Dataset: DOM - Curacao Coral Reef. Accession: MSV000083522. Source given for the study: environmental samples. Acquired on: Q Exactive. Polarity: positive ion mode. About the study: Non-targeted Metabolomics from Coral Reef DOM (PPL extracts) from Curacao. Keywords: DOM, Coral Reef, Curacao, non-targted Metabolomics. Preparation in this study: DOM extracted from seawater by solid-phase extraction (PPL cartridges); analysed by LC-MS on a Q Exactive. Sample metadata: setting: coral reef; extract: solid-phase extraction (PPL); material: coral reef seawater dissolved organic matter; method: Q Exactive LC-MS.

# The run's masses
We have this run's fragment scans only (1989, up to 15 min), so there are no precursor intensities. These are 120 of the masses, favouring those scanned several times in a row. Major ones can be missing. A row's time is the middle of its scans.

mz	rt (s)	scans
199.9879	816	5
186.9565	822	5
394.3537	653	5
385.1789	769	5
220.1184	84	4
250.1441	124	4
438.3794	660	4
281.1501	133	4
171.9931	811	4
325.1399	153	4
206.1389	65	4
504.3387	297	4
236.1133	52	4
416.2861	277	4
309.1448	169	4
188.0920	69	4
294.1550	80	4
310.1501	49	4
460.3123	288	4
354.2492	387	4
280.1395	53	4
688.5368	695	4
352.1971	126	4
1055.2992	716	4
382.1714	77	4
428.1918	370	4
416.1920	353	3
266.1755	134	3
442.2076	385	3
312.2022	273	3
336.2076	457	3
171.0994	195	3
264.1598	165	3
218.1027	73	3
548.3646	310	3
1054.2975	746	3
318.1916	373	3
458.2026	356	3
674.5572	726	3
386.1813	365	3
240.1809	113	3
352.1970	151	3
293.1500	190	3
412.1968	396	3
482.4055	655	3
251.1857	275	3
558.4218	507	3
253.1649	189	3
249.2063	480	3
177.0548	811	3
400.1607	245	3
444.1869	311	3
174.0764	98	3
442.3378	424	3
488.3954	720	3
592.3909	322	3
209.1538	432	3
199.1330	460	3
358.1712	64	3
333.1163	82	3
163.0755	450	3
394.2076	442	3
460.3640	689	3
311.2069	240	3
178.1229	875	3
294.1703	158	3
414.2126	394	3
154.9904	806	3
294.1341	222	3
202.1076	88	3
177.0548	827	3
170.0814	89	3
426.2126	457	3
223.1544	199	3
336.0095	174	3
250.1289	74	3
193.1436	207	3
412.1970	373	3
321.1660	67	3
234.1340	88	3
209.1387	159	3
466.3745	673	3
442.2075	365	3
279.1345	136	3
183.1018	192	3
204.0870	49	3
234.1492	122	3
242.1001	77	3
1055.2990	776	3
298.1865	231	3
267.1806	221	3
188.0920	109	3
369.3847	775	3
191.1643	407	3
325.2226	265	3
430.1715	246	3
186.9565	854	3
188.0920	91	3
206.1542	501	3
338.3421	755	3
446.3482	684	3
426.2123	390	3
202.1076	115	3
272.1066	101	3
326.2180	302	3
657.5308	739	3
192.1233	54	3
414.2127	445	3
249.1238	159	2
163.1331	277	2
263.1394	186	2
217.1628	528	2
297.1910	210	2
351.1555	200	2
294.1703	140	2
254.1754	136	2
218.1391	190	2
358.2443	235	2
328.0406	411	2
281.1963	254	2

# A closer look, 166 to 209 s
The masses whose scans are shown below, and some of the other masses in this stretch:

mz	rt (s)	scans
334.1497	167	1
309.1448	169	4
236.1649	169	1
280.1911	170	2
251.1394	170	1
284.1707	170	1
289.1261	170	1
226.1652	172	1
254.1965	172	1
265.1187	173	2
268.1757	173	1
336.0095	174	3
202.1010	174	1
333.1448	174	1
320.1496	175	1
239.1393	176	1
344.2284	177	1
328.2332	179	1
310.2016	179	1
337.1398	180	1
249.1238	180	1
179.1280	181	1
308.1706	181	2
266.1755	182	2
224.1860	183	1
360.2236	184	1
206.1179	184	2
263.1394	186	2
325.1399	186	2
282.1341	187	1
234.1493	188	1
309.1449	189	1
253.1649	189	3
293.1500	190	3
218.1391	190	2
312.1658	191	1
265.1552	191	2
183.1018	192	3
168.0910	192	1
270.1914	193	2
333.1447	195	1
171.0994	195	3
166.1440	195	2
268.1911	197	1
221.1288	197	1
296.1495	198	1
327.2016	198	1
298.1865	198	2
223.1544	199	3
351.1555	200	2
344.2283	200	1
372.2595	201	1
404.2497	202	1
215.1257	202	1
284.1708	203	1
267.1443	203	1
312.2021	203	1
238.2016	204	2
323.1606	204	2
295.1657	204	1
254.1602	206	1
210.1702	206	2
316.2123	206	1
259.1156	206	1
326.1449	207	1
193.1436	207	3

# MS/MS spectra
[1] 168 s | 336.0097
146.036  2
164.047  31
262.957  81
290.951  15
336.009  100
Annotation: Losses from the precursor: C2H7N to 290.951. Ranked ion formulas (unconfirmed): C8H12NNaO10P+, score 0.43; C15H11ClNO4S+, score 0.14.

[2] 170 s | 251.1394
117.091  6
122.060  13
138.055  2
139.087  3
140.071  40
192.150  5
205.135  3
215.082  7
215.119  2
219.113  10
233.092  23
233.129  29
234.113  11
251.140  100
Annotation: C13H19N2O3+; most likely C13H18N2O3 as [M+H]+. No structure assigned.
Peak formulas, by exact mass: 251.140 precursor; 234.113 C13H16NO3+; 233.129 C13H17N2O2+; 219.113 C12H15N2O2+; 215.119 C13H15N2O+; 140.071 C7H10NO2+; 139.087 C7H11N2O+; 138.055 C7H8NO2+; 122.060 C7H8NO+; 117.091 C6H13O2+
Possible structures for C13H18N2O3 [M+H]+ (probability): 14% Cladosin C (major tautomer), CC(C)=C1NC(=O)C(C(=N)C=CCC(C)O)=C1O; 86% other

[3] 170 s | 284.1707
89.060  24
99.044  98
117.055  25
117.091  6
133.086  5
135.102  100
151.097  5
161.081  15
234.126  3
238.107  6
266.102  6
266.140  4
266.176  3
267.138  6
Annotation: C11H26NO7+; most likely C11H22O7 as [M+NH4]+. No structure assigned.
Peak formulas, by exact mass: 151.097 C6H15O4+; 135.102 C6H15O3+; 133.086 C6H13O3+; 117.091 C6H13O2+; 117.055 C5H9O3+; 99.044 C5H7O2+; 89.060 C4H9O2+
Possible structures for C11H22O7 [M+NH4]+ (probability): 9% O=C(O)CCOCCOCCOCCOCCO (in silico); 3% CC(O)C(=O)OCCOCCOCCOCCO (in silico); 88% other

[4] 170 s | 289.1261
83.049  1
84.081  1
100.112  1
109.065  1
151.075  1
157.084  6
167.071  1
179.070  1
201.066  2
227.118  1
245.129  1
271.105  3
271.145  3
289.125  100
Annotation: Appears at about the same time as scan 3, and the two masses fit one molecule, C11H22O7, as [M+NH4]+ there and [M+Na]+ here. Going by this scan only: Losses from the precursor: C5H8O4 to 157.084. Low-mass fragments fit 151.075 C9H11O2+, 109.065 C7H9O+, 100.112 C6H14N+, 84.081 C5H10N+, 83.049 C5H7O+. Often a marker: 84.081 (lysine or pipecolate immonium); isomers are possible.

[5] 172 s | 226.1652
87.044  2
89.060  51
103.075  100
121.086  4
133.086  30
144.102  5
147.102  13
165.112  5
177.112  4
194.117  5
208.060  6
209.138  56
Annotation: Likely COCCOCCOCCOCCO (C9H20O5, [M+NH4]+).
Peak formulas, by exact mass: 209.138 C9H21O5+; 165.112 C7H17O4+; 147.102 C7H15O3+ from *CCOCCOCCOC; 133.086 C6H13O3+; 103.075 C5H11O2+ from *CCOCCOC; 89.060 C4H9O2+
Possible structures for C9H20O5 [M+NH4]+ (probability): 81% COCCOCCOCCOCCO; 19% other

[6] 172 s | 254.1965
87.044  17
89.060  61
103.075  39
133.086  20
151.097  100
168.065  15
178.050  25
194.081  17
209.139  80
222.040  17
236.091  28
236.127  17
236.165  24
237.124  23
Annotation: C11H28NO5+; most likely C11H24O5 as [M+NH4]+. No structure assigned.
Peak formulas, by exact mass: 209.139 C9H21O5+; 151.097 C6H15O4+; 133.086 C6H13O3+; 103.075 C5H11O2+; 89.060 C4H9O2+; 87.044 C4H7O2+

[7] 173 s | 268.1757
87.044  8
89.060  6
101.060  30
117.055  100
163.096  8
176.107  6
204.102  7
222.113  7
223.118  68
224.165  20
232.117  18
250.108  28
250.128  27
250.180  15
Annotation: C11H26NO6+; most likely C11H22O6 as [M+NH4]+. No structure assigned.
Peak formulas, by exact mass: 223.118 C9H19O6+; 163.096 C7H15O4+; 117.055 C5H9O3+; 101.060 C5H9O2+; 89.060 C4H9O2+; 87.044 C4H7O2+

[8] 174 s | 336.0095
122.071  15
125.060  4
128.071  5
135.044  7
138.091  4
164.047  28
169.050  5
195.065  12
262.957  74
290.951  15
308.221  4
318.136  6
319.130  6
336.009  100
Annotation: Losses from the precursor: C2H7N to 290.951. Low-mass fragments fit 128.071 C6H10NO2+, 125.060 C7H9O2+, 122.071 C6H8N3+. Ranked ion formulas (unconfirmed): C8H12NNaO10P+, score 0.25.

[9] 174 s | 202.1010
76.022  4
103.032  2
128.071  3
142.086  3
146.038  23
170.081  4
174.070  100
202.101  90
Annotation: C8H16N3OS+; most likely C8H15N3OS as [M+H]+. No structure assigned.
Peak formulas, by exact mass: 202.101 precursor; 174.070 C6H12N3OS+; 146.038 C4H8N3OS+; 76.022 C2H6NS+
Possible structures for C8H15N3OS [M+H]+ (probability): 7% CCN=c1sn(CC)c(=O)n1CC (in silico); 4% CCn1c(=O)n(CC)n(CC)c1=S (in silico); 89% other

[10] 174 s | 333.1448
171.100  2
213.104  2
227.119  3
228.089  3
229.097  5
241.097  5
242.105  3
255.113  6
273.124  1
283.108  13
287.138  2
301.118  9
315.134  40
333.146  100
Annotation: C17H21N2O5+; most likely C17H20N2O5 as [M+H]+. No structure assigned.
Peak formulas, by exact mass: 333.146 precursor; 315.134 C17H19N2O4+; 301.118 C16H17N2O4+; 283.108 C16H15N2O3+; 255.113 C15H15N2O2+; 241.097 C14H13N2O2+; 229.097 C13H13N2O2+; 227.119 C14H15N2O+

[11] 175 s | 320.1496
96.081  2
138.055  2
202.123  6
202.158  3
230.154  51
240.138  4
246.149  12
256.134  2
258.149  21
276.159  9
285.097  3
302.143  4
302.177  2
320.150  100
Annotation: C17H22NO5+; most likely C17H21NO5 as [M+H]+. No structure assigned.
Peak formulas, by exact mass: 320.150 precursor; 276.159 C16H22NO3+; 258.149 C16H20NO2+; 246.149 C15H20NO2+; 240.138 C16H18NO+; 230.154 C15H20NO+; 202.158 C14H20N+; 202.123 C13H16NO+; 96.081 C6H10N+

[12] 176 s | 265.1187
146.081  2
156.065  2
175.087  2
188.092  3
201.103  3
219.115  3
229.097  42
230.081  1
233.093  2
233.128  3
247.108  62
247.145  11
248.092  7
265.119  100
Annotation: Composition C13H17N2O4+; not identified further.
Peak formulas, by exact mass: 265.119 precursor; 248.092 C13H14NO4+; 247.108 C13H15N2O3+; 229.097 C13H13N2O2+; 201.103 C12H13N2O+; 188.092 C8H14NO4+

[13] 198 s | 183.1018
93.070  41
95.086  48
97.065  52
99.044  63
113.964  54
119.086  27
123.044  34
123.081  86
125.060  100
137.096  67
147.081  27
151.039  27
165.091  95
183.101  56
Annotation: Composition C10H15O3+; not identified further.
Peak formulas, by exact mass: 183.101 precursor; 165.091 C10H13O2+; 147.081 C10H11O+; 137.096 C9H13O+; 125.060 C7H9O2+; 123.081 C8H11O+; 123.044 C7H7O2+; 119.086 C9H11+; 99.044 C5H7O2+; 97.065 C6H9O+; 95.086 C7H11+; 93.070 C7H9+

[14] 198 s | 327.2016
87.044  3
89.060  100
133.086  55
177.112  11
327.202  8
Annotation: Composition C14H31O8+; not identified further.
Peak formulas, by exact mass: 327.202 precursor; 177.112 C8H17O4+; 133.086 C6H13O3+; 89.060 C4H9O2+

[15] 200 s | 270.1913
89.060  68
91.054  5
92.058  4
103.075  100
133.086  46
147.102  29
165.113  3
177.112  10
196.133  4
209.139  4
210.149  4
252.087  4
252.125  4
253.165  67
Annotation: [M+NH4]+ of C11H24O6: 2,5,8,11,14-Pentaoxahexadecan-16-ol, COCCOCCOCCOCCOCCO. Likely class: Organooxygen compounds.
Peak formulas, by exact mass: 253.165 C11H25O6+; 209.139 C9H21O5+; 177.112 C8H17O4+; 147.102 C7H15O3+ from *CCOCCOCCOC; 133.086 C6H13O3+; 103.075 C5H11O2+ from *CCOCCOC; 91.054 C7H7+; 89.060 C4H9O2+
Possible structures for C11H24O6 [M+NH4]+ (probability): 94% 2,5,8,11,14-Pentaoxahexadecan-16-ol, COCCOCCOCCOCCOCCO; 6% other

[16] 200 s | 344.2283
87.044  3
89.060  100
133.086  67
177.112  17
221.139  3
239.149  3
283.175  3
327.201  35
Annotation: [M+NH4]+ of C14H30O8: heptaethylene glycol, OCCOCCOCCOCCOCCOCCOCCO. Likely class: Organooxygen compounds.
Peak formulas, by exact mass: 327.201 C14H31O8+; 177.112 C8H17O4+ from *CCOCCOCCOCCO; 133.086 C6H13O3+ from *CCOCCOCCO; 89.060 C4H9O2+ from *CCOCCO
Possible structures for C14H30O8 [M+NH4]+ (probability): 96% heptaethylene glycol, OCCOCCOCCOCCOCCOCCOCCO; 4% other

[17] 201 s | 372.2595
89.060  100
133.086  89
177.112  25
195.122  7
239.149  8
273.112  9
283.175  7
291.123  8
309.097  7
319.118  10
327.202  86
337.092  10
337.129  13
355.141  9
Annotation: C16H38NO8+; most likely C16H34O8 as [M+NH4]+. No structure assigned.
Peak formulas, by exact mass: 327.202 C14H31O8+; 283.175 C12H27O7+; 239.149 C10H23O6+; 195.122 C8H19O5+; 177.112 C8H17O4+; 133.086 C6H13O3+; 89.060 C4H9O2+
Possible structures for C16H34O8 [M+NH4]+ (probability): 20% CCOCCOCCOCCOCCOCCOCCOCCO; 80% other

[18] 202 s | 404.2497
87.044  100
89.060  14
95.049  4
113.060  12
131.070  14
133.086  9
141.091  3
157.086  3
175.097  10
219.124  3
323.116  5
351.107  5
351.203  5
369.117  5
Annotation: Tentative composition C16H38NO10+. This ion alone may not settle the call.
Peak formulas, by exact mass: 175.097 C8H15O4+; 133.086 C6H13O3+; 131.070 C6H11O3+; 113.060 C6H9O2+; 95.049 C6H7O+; 89.060 C4H9O2+; 87.044 C4H7O2+

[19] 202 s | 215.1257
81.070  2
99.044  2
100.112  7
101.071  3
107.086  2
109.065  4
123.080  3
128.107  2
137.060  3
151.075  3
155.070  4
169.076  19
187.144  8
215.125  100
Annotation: Composition C9H20NaO4+; not identified further. This ion alone may not settle the call.

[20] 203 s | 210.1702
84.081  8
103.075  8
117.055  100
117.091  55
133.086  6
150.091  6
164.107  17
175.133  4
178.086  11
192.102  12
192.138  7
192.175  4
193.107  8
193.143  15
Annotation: C9H24NO4+; most likely C9H20O4 as [M+NH4]+. No structure assigned.

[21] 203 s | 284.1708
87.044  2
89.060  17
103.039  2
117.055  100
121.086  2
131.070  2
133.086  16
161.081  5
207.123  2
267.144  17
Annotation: Tentatively COC(=O)COCCOCCOCCOCCO (C11H22O7, [M+NH4]+). Likely class: Carboxylic acids and derivatives.
Peak formulas, by exact mass: 267.144 C11H23O7+; 133.086 C6H13O3+; 117.055 C5H9O3+; 89.060 C4H9O2+
Possible structures for C11H22O7 [M+NH4]+ (probability): 69% COC(=O)COCCOCCOCCOCCO; 31% other

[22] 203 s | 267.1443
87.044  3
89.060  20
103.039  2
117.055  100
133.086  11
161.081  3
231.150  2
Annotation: Elutes with scan 21, and together they fit one molecule, C11H22O7, as [M+NH4]+ there and [M+H]+ here. The ion is then C11H23O7+.
Peak formulas, by exact mass: 133.086 C6H13O3+; 117.055 C5H9O3+; 89.060 C4H9O2+

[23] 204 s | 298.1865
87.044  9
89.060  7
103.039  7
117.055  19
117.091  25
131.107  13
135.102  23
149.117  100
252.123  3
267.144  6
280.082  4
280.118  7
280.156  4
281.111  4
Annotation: C12H28NO7+; most likely C12H24O7 as [M+NH4]+. No structure assigned.
Peak formulas, by exact mass: 267.144 C11H23O7+; 149.117 C7H17O3+; 135.102 C6H15O3+; 131.107 C7H15O2+; 117.091 C6H13O2+; 117.055 C5H9O3+; 103.039 C4H7O3+; 89.060 C4H9O2+; 87.044 C4H7O2+

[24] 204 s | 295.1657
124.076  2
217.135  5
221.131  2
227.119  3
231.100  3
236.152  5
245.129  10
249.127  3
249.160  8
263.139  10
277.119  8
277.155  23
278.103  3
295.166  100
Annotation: Tentative composition C15H23N2O4+.
Peak formulas, by exact mass: 295.166 precursor; 277.155 C15H21N2O3+; 263.139 C14H19N2O3+; 249.160 C14H21N2O2+; 245.129 C14H17N2O2+; 236.152 C13H20N2O2+•; 227.119 C14H15N2O+; 124.076 C7H10NO+

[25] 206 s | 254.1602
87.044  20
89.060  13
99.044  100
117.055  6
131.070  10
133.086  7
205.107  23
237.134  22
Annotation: Composition C10H24NO6+; not identified further.
Peak formulas, by exact mass: 237.134 C10H21O6+; 205.107 C9H17O5+; 133.086 C6H13O3+; 131.070 C6H11O3+; 117.055 C5H9O3+; 99.044 C5H7O2+; 89.060 C4H9O2+; 87.044 C4H7O2+

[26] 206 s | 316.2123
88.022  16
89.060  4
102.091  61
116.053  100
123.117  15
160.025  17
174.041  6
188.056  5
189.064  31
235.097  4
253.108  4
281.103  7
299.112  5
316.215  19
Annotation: C16H30NO5+; most likely C16H29NO5 as [M+H]+. No structure assigned. A better scan would help confirm this.
Peak formulas, by exact mass: 316.215 precursor; 188.056 C7H10NO5+; 160.025 C5H6NO5+; 123.117 C9H15+; 102.091 C5H12NO+; 89.060 C4H9O2+

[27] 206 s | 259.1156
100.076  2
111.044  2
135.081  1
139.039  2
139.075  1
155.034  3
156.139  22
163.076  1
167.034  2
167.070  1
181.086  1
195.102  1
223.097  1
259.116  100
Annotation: Tentative composition C10H20NaO6+. This ion alone may not settle the call.

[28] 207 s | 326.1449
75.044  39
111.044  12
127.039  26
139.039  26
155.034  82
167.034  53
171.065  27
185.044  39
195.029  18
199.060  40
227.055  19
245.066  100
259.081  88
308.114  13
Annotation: C12H24NO9+; most likely C12H20O9 as [M+NH4]+. No structure assigned.
Peak formulas, by exact mass: 259.081 C11H15O7+; 245.066 C10H13O7+; 227.055 C10H11O6+; 199.060 C9H11O5+; 195.029 C9H7O5+; 171.065 C8H11O4+; 167.034 C8H7O4+; 155.034 C7H7O4+; 139.039 C7H7O3+; 127.039 C6H7O3+; 111.044 C6H7O2+; 75.044 C3H7O2+

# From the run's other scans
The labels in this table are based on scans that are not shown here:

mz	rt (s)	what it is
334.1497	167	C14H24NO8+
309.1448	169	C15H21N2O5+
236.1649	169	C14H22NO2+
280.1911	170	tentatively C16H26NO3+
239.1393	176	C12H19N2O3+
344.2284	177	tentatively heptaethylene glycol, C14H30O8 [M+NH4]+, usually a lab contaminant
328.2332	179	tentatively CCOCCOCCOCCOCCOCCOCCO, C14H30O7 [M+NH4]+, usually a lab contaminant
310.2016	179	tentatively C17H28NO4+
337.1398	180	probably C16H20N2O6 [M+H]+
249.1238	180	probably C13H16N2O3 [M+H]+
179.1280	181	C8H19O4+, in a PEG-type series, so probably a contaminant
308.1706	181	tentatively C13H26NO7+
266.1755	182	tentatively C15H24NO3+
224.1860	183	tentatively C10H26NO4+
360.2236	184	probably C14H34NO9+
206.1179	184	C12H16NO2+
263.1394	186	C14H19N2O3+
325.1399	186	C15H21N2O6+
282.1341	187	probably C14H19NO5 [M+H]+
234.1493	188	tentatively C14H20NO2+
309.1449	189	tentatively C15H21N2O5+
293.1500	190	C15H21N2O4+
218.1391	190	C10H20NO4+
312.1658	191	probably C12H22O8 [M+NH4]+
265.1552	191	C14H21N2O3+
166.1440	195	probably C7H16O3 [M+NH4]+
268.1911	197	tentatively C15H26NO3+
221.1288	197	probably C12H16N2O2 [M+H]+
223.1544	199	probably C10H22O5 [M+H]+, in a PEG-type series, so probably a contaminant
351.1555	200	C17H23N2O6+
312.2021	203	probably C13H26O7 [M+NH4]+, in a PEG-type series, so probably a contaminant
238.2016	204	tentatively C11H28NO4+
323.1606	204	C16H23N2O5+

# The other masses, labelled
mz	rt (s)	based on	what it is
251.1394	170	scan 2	probably C13H18N2O3 [M+H]+
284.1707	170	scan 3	probably C11H22O7 [M+NH4]+
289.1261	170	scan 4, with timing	probably [M+Na]+ of the molecule that gives 284.1707 (C11H22O7)
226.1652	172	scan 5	likely COCCOCCOCCOCCO, C9H20O5 [M+NH4]+, usually a lab contaminant
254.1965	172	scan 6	probably C11H24O5 [M+NH4]+
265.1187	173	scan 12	C13H17N2O4+
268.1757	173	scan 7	probably C11H22O6 [M+NH4]+, in a PEG-type series, so probably a contaminant
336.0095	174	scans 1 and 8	unknown
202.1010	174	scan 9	probably C8H15N3OS [M+H]+
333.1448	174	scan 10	probably C17H20N2O5 [M+H]+
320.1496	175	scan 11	probably C17H21NO5 [M+H]+
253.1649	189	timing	probably [M+H]+ of the molecule that gives 270.1914 (2,5,8,11,14-Pentaoxahexadecan-16-ol), usually a lab contaminant
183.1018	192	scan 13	C10H15O3+
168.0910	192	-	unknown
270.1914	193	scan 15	2,5,8,11,14-Pentaoxahexadecan-16-ol, C11H24O6 [M+NH4]+, usually a lab contaminant
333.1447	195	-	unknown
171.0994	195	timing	probably [M+Na]+ of the molecule that gives 166.1440 (C7H16O3)
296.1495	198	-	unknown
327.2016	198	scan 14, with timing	probably [M+H]+ of the molecule that gives 344.2283 (heptaethylene glycol), usually a lab contaminant
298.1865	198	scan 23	probably C12H24O7 [M+NH4]+
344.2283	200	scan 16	heptaethylene glycol, C14H30O8 [M+NH4]+, usually a lab contaminant
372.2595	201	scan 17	probably C16H34O8 [M+NH4]+, in a PEG-type series, so probably a contaminant
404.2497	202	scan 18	tentatively C16H38NO10+
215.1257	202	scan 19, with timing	probably [M+Na]+ of the molecule that gives 210.1702 (C9H20O4)
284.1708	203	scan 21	tentatively COC(=O)COCCOCCOCCOCCO, C11H22O7 [M+NH4]+, usually a lab contaminant
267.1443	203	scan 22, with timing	probably [M+H]+ of the molecule that gives 284.1708 (tentatively COC(=O)COCCOCCOCCOCCO), usually a lab contaminant
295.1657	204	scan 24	tentatively C15H23N2O4+
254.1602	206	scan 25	C10H24NO6+
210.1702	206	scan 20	probably C9H20O4 [M+NH4]+
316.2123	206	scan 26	probably C16H29NO5 [M+H]+
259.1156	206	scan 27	tentatively C10H20NaO6+
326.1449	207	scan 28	probably C12H20O9 [M+NH4]+
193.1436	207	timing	probably [M+H]+ of the molecule that gives 210.1702 (C9H20O4)

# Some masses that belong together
- At 170 s, 2 masses probably come from one molecule, C11H22O7: 284.1707 [M+NH4]+ and 289.1261 [M+Na]+.
- At 193 s, 2 masses probably come from one molecule, 2,5,8,11,14-Pentaoxahexadecan-16-ol (C11H24O6), usually a lab contaminant: 270.1914 [M+NH4]+ and 253.1649 [M+H]+.
- At 195 s, 2 masses probably come from one molecule, C7H16O3: 166.1440 [M+NH4]+ and 171.0994 [M+Na]+.
- At 200 s, 2 masses probably come from one molecule, heptaethylene glycol (C14H30O8), usually a lab contaminant: 344.2283 [M+NH4]+ and 327.2016 [M+H]+.
- At 203 s, 2 masses probably come from one molecule, tentatively COC(=O)COCCOCCOCCOCCO (C11H22O7), usually a lab contaminant: 284.1708 [M+NH4]+ and 267.1443 [M+H]+.
- At 206 s, 3 masses probably come from one molecule, C9H20O4: 210.1702 [M+NH4]+, 193.1436 [M+H]+ and 215.1257 [M+Na]+.